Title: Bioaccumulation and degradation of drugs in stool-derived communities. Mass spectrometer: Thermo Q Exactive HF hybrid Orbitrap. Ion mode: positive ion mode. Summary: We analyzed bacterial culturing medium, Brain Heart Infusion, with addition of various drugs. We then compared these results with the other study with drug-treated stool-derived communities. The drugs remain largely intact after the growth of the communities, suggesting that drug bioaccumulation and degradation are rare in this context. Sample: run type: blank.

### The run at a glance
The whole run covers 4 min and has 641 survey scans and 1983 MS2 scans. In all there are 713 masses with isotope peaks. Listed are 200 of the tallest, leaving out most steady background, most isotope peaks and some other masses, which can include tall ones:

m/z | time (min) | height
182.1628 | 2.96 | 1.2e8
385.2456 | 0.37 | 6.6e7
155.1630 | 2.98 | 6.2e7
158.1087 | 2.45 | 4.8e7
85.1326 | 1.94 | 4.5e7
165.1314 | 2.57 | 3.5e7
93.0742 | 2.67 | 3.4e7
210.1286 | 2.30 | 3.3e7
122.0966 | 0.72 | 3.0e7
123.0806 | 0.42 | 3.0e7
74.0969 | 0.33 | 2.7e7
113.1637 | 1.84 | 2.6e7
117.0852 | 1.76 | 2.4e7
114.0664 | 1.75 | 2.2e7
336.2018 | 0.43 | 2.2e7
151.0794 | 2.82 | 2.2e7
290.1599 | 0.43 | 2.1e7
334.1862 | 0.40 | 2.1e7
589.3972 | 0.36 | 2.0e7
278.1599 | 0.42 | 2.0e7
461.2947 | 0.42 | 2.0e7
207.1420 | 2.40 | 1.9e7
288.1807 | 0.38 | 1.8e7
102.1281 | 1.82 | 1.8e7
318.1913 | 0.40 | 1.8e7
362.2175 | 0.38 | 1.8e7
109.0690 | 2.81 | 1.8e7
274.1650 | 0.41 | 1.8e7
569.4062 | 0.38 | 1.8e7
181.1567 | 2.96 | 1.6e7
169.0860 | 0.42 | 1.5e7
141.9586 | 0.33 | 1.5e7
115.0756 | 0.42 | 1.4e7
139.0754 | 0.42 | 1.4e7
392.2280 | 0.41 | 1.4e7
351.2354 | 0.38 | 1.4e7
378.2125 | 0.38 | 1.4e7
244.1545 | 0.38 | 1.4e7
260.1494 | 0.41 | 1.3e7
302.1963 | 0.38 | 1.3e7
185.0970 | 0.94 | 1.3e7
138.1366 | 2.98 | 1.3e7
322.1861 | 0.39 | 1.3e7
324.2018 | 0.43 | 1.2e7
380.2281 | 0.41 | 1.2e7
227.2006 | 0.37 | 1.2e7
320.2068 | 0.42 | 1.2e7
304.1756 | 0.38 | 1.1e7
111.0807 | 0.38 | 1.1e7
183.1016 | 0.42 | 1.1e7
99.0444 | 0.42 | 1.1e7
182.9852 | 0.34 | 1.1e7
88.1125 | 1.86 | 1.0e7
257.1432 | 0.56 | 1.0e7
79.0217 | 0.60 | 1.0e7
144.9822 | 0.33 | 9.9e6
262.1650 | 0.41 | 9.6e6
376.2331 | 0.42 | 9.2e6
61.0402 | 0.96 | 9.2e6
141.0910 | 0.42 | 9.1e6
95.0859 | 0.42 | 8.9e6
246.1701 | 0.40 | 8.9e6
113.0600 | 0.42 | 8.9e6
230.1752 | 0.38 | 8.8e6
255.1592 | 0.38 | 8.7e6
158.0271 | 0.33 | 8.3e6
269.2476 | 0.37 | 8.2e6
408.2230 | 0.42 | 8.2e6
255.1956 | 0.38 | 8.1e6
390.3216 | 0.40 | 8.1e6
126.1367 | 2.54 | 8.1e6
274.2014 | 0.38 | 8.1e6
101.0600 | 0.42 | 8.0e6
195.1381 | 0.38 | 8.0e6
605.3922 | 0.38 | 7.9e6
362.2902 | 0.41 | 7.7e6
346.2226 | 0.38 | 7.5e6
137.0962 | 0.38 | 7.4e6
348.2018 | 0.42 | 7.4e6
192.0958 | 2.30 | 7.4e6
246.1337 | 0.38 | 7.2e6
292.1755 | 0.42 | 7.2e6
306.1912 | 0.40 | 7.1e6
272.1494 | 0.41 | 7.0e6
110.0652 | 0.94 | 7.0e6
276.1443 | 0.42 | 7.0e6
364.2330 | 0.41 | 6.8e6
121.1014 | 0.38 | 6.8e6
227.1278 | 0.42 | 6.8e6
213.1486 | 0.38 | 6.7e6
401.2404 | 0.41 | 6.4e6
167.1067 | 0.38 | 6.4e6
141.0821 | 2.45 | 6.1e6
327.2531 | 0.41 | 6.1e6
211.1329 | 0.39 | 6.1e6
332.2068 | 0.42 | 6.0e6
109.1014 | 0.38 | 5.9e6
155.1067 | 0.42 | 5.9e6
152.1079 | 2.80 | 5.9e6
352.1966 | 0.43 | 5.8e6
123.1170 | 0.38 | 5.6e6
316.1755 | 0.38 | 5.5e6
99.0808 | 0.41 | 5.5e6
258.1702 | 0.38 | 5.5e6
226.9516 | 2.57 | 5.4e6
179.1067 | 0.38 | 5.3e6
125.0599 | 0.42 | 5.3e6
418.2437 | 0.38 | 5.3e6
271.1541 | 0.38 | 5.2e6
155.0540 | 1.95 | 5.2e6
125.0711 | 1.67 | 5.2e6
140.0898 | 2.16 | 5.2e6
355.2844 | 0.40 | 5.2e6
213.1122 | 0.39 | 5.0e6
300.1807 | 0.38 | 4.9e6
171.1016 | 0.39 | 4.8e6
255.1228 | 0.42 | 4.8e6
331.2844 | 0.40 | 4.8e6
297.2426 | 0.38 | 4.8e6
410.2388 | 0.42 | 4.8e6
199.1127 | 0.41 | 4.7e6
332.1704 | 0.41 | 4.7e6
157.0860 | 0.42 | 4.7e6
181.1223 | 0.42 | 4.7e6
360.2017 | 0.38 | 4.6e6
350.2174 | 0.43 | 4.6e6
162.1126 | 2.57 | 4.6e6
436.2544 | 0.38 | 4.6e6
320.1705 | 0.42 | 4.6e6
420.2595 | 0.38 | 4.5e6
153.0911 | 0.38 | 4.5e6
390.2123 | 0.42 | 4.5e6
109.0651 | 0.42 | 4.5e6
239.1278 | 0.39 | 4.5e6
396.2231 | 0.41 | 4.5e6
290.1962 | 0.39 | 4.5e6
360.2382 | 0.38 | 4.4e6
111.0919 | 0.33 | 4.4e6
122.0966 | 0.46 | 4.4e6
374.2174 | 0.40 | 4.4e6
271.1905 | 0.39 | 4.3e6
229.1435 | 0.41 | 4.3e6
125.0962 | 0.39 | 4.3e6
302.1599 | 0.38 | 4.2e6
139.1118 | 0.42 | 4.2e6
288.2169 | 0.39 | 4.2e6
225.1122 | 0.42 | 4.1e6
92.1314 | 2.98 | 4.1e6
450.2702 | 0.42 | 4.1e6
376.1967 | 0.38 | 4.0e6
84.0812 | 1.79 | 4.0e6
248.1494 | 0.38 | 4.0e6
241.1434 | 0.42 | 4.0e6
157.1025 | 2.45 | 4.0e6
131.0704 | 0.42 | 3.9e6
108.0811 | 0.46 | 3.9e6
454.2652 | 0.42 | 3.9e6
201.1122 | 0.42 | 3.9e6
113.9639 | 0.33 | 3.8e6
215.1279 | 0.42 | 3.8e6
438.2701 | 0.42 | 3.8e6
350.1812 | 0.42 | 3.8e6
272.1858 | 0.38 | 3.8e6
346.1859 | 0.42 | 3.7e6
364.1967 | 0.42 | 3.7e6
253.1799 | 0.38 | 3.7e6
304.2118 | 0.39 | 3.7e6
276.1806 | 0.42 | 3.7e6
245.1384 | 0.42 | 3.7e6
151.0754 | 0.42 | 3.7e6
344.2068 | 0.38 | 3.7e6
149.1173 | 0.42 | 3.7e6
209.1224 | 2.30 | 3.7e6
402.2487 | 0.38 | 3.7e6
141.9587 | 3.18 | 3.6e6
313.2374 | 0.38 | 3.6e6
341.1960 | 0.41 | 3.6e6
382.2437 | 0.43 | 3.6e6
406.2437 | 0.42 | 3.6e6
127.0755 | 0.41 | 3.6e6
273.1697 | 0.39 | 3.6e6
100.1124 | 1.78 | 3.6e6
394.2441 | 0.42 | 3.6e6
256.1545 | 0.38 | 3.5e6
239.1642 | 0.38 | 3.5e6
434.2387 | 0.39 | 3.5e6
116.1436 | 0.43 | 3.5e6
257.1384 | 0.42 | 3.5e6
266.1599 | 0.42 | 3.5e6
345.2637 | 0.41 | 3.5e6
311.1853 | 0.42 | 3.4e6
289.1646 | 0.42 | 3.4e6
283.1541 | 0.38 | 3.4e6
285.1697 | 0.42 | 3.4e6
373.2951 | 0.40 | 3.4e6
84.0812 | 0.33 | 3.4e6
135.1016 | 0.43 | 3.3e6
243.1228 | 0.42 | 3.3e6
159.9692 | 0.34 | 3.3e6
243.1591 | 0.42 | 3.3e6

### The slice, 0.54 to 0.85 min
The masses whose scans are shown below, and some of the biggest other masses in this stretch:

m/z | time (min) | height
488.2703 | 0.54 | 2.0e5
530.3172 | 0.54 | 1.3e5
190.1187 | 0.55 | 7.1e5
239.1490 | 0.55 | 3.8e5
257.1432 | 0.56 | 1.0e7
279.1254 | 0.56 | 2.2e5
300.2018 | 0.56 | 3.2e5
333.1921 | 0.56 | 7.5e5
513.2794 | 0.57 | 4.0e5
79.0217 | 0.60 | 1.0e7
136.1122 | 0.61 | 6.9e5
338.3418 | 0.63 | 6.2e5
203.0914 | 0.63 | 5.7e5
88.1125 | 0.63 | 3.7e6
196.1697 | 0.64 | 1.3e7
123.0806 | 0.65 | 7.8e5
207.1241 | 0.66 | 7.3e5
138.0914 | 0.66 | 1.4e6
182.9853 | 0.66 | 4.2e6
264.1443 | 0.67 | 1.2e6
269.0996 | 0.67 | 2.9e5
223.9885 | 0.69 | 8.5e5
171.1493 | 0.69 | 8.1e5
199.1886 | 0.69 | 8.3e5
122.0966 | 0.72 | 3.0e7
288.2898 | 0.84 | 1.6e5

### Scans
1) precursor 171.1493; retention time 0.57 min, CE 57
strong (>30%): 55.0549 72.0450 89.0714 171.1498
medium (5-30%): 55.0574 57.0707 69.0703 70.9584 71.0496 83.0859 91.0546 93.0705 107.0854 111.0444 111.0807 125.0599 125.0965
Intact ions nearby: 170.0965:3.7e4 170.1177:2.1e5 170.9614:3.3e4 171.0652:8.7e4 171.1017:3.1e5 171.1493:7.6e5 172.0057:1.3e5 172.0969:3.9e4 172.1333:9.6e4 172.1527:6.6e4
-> Assigned product ions: 111.0807 C7H11O+, 93.0705 C7H9+, 89.0714 C3H9N2O+, 83.0859 C6H11+, 72.0450 C3H6NO+, 55.0549 C4H7+. [M+H]+ of C9H18N2O; best candidate, uncertain: 3-Cyclohexyl-1,1-dimethylurea, CN(C)C(=O)NC1CCCCC1. Estimated probability 0.50.
Chance of each structure for C9H18N2O [M+H]+: 3-Cyclohexyl-1,1-dimethylurea, CN(C)C(=O)NC1CCCCC1, p=50% | not listed, p=50%

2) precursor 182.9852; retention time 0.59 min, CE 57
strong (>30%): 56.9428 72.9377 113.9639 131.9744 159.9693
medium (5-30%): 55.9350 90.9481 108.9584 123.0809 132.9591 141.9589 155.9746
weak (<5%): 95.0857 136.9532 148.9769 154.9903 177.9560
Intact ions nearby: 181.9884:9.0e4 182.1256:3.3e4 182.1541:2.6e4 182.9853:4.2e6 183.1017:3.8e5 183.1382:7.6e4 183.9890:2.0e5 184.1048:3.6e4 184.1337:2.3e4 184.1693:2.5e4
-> Likely inorganic or metal-containing ion. A better scan would help confirm this. Estimated probability 0.78.

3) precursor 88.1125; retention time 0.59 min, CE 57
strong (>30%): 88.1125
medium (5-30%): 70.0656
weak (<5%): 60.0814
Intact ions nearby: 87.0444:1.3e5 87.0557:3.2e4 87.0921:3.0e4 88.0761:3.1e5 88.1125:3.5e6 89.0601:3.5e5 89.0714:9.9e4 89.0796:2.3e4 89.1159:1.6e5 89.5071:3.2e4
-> Mass differences fit C2H4 to 60.0814. Likely formula C5H13N ([M+H]+, ion C5H14N+).

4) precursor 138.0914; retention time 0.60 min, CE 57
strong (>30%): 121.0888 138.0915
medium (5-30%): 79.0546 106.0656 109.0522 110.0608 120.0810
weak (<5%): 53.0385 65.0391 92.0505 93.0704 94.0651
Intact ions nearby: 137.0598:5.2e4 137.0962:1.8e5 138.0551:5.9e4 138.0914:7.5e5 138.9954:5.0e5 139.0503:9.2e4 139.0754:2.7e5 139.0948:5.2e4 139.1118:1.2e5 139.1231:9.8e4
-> Fragments: 110.0608 C6H8NO+, 79.0546 C6H7+. Ion formula C8H12NO+; adduct and structure open. Estimated probability 1.00.

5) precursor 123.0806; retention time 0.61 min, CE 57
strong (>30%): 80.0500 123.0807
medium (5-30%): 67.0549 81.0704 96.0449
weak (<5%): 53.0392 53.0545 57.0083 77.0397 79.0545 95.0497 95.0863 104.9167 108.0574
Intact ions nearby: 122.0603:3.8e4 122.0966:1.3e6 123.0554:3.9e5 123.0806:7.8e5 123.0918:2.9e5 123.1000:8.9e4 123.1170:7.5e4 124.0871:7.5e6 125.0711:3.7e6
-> Ion formula C8H11O+; adduct and structure open. A better scan would help confirm this. The spectrum may be mixed.

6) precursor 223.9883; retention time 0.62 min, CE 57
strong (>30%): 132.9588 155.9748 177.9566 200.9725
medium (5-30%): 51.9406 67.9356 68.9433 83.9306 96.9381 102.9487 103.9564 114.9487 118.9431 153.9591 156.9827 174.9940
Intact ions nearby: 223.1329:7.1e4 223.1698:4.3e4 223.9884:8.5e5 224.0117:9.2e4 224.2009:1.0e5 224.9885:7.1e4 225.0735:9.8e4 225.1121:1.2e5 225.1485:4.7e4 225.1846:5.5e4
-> Likely inorganic or metal-containing ion. Estimated probability 0.80.

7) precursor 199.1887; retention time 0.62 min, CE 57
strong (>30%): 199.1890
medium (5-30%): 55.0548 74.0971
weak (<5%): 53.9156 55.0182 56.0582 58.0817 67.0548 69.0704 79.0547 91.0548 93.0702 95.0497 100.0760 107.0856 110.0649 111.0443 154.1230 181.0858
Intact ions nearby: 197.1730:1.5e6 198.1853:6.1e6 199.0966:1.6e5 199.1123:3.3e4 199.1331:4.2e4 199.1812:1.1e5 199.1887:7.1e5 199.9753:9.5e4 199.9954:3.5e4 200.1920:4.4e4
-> [M+H]+ of C12H23NO, probably Azacyclotridecan-2-one, O=C1CCCCCCCCCCCN1. The selected precursor is its M+1 isotope peak. Estimated probability 0.72.

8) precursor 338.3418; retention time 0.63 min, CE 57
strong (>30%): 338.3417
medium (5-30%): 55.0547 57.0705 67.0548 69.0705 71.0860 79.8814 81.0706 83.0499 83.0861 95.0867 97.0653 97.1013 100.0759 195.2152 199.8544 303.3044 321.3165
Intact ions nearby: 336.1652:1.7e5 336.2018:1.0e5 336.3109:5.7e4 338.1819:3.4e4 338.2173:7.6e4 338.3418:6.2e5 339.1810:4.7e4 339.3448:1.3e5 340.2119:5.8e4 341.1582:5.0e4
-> Mass differences fit NH3 to 321.3165, H2O + NH3 to 303.3044. Tentative composition C22H44NO+. Possibly formed in the source. Estimated probability 0.90.

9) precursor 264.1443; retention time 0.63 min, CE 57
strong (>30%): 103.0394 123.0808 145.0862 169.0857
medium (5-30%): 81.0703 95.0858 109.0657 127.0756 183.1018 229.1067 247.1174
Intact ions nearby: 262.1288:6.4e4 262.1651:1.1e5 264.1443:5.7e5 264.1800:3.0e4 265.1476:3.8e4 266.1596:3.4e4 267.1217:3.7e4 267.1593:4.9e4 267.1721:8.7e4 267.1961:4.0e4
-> Peaks explained: 169.0857 C9H13O3+, 145.0862 C7H13O3+, 127.0756 C7H11O2+, 123.0808 C8H11O+, 109.0657 C7H9O+, 103.0394 C4H7O3+. Likely formula C11H18O6 ([M+NH4]+, ion C11H22NO6+). Estimated probability 0.97.

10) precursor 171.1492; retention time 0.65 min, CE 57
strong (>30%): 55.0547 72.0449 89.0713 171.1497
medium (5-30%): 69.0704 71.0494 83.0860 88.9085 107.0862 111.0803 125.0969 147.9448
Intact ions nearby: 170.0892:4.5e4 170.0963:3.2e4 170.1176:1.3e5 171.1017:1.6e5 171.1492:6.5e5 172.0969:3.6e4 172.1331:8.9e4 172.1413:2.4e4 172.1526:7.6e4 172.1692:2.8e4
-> Fragment formulas: 89.0713 C3H9N2O+, 72.0449 C3H6NO+, 55.0547 C4H7+. Likely formula C9H18N2O ([M+H]+, ion C9H19N2O+). Estimated probability 0.97.
Chance of each structure for C9H18N2O [M+H]+: 3-Cyclohexyl-1,1-dimethylurea, CN(C)C(=O)NC1CCCCC1, p=35% | not listed, p=65%

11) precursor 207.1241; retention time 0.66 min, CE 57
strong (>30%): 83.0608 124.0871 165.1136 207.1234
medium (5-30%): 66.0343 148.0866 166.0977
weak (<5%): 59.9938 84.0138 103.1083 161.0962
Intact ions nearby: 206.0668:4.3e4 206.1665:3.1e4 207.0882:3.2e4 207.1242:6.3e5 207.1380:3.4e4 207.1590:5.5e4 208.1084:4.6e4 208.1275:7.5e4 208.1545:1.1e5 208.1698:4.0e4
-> Peaks explained: 165.1136 C8H13N4+, 124.0871 C6H10N3+, 83.0608 C4H7N2+. Likely formula C10H14N4O ([M+H]+, ion C10H15N4O+). Estimated probability 0.80.

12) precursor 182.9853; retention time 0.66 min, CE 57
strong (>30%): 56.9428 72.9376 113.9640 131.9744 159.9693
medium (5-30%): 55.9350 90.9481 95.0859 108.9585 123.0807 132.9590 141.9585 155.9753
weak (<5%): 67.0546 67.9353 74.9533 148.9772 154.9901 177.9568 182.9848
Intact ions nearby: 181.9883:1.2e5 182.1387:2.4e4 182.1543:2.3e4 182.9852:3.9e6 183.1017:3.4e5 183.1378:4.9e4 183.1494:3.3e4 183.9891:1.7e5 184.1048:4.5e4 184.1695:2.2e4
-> Likely inorganic or metal-containing ion. A better scan would help confirm this. Estimated probability 0.78.

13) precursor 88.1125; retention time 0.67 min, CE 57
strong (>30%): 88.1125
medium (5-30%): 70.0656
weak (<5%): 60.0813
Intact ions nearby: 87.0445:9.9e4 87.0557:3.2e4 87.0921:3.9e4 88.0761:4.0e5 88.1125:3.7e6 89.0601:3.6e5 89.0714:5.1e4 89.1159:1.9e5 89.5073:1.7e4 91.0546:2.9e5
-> Mass differences fit C2H4 to 60.0813. Likely formula C5H13N ([M+H]+, ion C5H14N+).

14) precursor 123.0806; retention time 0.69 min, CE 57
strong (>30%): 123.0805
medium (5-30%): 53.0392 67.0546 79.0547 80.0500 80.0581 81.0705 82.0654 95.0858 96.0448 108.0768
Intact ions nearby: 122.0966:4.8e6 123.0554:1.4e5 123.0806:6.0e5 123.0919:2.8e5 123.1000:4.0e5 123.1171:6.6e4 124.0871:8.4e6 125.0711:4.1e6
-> Mass differences fit CO to 95.0858, C2H2O to 81.0705. Peaks explained: 79.0547 C6H7+, 67.0546 C5H7+. Likely formula C8H10O ([M+H]+, ion C8H11O+). The spectrum may be mixed.

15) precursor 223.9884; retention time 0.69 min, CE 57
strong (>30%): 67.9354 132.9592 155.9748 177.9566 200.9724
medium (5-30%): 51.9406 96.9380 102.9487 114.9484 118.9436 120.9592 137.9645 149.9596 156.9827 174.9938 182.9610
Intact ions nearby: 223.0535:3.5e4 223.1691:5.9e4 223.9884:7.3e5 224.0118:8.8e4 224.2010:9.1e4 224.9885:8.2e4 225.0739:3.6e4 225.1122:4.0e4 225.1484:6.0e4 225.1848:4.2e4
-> Likely inorganic or metal-containing ion. Estimated probability 0.80.

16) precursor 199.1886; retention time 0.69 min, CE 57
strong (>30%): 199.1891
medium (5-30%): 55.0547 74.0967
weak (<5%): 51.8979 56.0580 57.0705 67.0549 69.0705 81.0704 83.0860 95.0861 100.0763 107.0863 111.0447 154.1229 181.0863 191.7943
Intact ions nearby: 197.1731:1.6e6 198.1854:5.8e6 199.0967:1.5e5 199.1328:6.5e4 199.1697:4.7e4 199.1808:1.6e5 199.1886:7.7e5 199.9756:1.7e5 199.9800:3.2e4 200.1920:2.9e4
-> [M+H]+ of C12H23NO, probably Azacyclotridecan-2-one, O=C1CCCCCCCCCCCN1. The selected precursor is its M+1 isotope peak. Estimated probability 0.72.

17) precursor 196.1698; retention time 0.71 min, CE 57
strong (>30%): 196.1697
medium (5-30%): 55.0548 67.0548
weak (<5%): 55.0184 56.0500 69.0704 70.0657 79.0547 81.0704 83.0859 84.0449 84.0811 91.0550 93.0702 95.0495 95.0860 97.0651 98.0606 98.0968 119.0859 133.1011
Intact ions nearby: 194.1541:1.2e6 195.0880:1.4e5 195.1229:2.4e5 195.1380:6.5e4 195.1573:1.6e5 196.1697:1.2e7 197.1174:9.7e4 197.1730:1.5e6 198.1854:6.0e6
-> Fragment formulas: 95.0860 C7H11+, 81.0704 C6H9+, 67.0548 C5H7+, 55.0548 C4H7+. Likely formula C12H21NO ([M+H]+, ion C12H22NO+). Estimated probability 0.75.
Chance of each structure for C12H21NO [M+H]+: 5-[(E)-oct-1-enyl]pyrrolidin-2-one, CCCCCCC=CC1CCC(=O)N1, p=16% | not listed, p=84%

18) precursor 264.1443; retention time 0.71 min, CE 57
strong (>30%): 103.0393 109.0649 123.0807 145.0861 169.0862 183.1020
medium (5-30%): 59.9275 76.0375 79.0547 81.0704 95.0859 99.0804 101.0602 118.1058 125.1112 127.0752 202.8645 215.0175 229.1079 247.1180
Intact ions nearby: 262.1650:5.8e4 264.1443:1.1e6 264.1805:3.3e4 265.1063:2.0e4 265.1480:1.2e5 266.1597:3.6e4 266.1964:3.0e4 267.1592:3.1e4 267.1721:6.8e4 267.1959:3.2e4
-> Assigned product ions: 169.0862 C9H13O3+, 109.0649 C7H9O+. Likely formula C11H18O6 ([M+NH4]+, ion C11H22NO6+). Estimated probability 0.95.

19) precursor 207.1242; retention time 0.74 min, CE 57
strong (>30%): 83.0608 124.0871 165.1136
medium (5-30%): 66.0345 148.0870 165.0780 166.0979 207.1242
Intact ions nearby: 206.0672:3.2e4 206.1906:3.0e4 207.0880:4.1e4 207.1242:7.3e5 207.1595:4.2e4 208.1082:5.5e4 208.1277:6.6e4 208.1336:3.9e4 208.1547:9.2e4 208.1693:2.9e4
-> Assigned product ions: 165.1136 C8H13N4+, 148.0870 C8H10N3+, 124.0871 C6H10N3+, 83.0608 C4H7N2+. Likely formula C10H14N4O ([M+H]+, ion C10H15N4O+). Estimated probability 0.80.

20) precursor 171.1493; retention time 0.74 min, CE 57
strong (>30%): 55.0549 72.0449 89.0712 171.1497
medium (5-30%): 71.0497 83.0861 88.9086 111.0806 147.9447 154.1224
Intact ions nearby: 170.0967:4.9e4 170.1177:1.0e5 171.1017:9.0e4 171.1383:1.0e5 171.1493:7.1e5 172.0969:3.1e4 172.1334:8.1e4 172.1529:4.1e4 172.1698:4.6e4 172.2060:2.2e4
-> Fragments: 89.0712 C3H9N2O+, 83.0861 C6H11+, 72.0449 C3H6NO+, 55.0549 C4H7+. Likely formula C9H18N2O ([M+H]+, ion C9H19N2O+). Estimated probability 0.98.
Chance of each structure for C9H18N2O [M+H]+: 3-Cyclohexyl-1,1-dimethylurea, CN(C)C(=O)NC1CCCCC1, p=36% | not listed, p=64%

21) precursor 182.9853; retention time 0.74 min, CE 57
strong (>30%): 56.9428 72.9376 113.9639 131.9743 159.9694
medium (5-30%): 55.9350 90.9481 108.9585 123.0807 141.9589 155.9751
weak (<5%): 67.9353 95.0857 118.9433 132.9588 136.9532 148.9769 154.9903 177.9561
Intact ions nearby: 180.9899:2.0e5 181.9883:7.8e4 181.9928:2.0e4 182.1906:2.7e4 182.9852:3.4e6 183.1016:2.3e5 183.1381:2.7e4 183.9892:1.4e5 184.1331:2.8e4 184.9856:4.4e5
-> Likely inorganic or metal-containing ion. Estimated probability 0.80.

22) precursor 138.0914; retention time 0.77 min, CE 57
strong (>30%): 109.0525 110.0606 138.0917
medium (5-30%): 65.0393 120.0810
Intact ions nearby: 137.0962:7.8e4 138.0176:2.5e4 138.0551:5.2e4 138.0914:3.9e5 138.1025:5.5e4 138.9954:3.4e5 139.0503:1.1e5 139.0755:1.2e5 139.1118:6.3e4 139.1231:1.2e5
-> Assigned ions: 120.0810 C8H10N+, 110.0606 C6H8NO+, 65.0393 C5H5+. Likely formula C8H11NO ([M+H]+, ion C8H12NO+). Estimated probability 0.97.
Chance of each structure for C8H11NO [M+H]+: o-phenetidine, CCOc1ccccc1N, p=14% | p-phenetidine, CCOc1ccc(N)cc1, p=14% | 3-ethoxyaniline, CCOc1cccc(N)c1, p=3% | not listed, p=69%

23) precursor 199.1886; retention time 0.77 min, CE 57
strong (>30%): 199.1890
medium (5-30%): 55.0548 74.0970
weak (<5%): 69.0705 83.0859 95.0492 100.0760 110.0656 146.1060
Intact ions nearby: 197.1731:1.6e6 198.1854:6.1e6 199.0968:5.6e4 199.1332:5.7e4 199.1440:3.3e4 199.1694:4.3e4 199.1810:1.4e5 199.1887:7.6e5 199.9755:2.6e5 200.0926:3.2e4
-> [M+H]+ of C12H23NO; best candidate, uncertain: Azacyclotridecan-2-one, O=C1CCCCCCCCCCCN1. The selected precursor is its M+1 isotope peak. Estimated probability 0.63.

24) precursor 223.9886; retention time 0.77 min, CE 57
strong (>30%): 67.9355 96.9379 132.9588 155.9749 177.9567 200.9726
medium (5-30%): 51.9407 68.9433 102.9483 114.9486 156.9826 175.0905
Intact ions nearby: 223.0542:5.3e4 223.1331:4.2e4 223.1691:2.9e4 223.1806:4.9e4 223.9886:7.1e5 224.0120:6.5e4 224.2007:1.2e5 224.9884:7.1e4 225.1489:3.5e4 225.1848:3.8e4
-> Likely inorganic or metal-containing ion. Estimated probability 0.80.

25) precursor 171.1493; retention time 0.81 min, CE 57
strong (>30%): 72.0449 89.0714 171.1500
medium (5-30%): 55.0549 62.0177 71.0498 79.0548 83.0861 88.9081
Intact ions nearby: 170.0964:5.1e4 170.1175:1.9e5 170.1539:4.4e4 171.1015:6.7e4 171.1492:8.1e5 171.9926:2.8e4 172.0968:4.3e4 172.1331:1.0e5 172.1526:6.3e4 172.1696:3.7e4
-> Peaks explained: 89.0714 C3H9N2O+, 83.0861 C6H11+, 79.0548 C6H7+, 72.0449 C3H6NO+, 71.0498 C4H7O+, 55.0549 C4H7+. Likely formula C9H18N2O ([M+H]+, ion C9H19N2O+). Estimated probability 0.98.
Chance of each structure for C9H18N2O [M+H]+: 3-Cyclohexyl-1,1-dimethylurea, CN(C)C(=O)NC1CCCCC1, p=36% | not listed, p=64%

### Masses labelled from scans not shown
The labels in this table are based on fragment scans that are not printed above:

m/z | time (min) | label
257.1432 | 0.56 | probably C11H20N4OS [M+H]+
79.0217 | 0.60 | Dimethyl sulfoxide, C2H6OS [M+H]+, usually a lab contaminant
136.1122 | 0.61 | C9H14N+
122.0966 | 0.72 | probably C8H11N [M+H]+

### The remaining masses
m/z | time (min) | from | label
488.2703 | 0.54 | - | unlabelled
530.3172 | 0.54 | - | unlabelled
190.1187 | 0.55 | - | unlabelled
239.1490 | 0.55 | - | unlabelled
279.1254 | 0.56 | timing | probably [M+Na]+ of the molecule that gives 257.1432 (C11H20N4OS)
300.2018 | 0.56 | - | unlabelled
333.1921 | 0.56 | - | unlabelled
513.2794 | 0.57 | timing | probably [2M+H]+ of the molecule that gives 257.1432 (C11H20N4OS)
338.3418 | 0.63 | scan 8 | tentatively C22H44NO+
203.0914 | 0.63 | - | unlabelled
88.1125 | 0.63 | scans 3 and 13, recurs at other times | probably C5H13N [M+H]+ (perhaps background, or a peak's tail)
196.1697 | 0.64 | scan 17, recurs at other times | probably C12H21NO [M+H]+ (perhaps background, or a peak's tail)
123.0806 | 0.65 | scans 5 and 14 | probably C8H10O [M+H]+ (the spectrum may be mixed)
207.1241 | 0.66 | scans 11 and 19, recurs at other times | probably C10H14N4O [M+H]+ (perhaps background, or a peak's tail)
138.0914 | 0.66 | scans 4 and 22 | probably C8H11NO [M+H]+
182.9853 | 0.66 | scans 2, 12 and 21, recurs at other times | probably an inorganic or metal-containing ion (perhaps background, or a peak's tail)
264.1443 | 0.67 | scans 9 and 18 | probably C11H18O6 [M+NH4]+
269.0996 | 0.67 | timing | probably [M+Na]+ of the molecule that gives 264.1443 (C11H18O6)
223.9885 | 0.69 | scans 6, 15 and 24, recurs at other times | probably an inorganic or metal-containing ion (perhaps background, or a peak's tail)
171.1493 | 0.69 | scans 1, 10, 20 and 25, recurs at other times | tentatively 3-Cyclohexyl-1,1-dimethylurea, C9H18N2O [M+H]+ (perhaps background, or a peak's tail)
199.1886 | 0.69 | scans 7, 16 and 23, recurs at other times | perhaps an isotope peak of C12H24NO+ (perhaps background, or a peak's tail)
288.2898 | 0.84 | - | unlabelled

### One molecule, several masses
- At 0.56 min, 3 masses probably come from one molecule, C11H20N4OS: 257.1432 [M+H]+, 279.1254 [M+Na]+ and 513.2794 [2M+H]+.
- At 0.67 min, 2 masses probably come from one molecule, C11H18O6: 264.1443 [M+NH4]+ and 269.0996 [M+Na]+.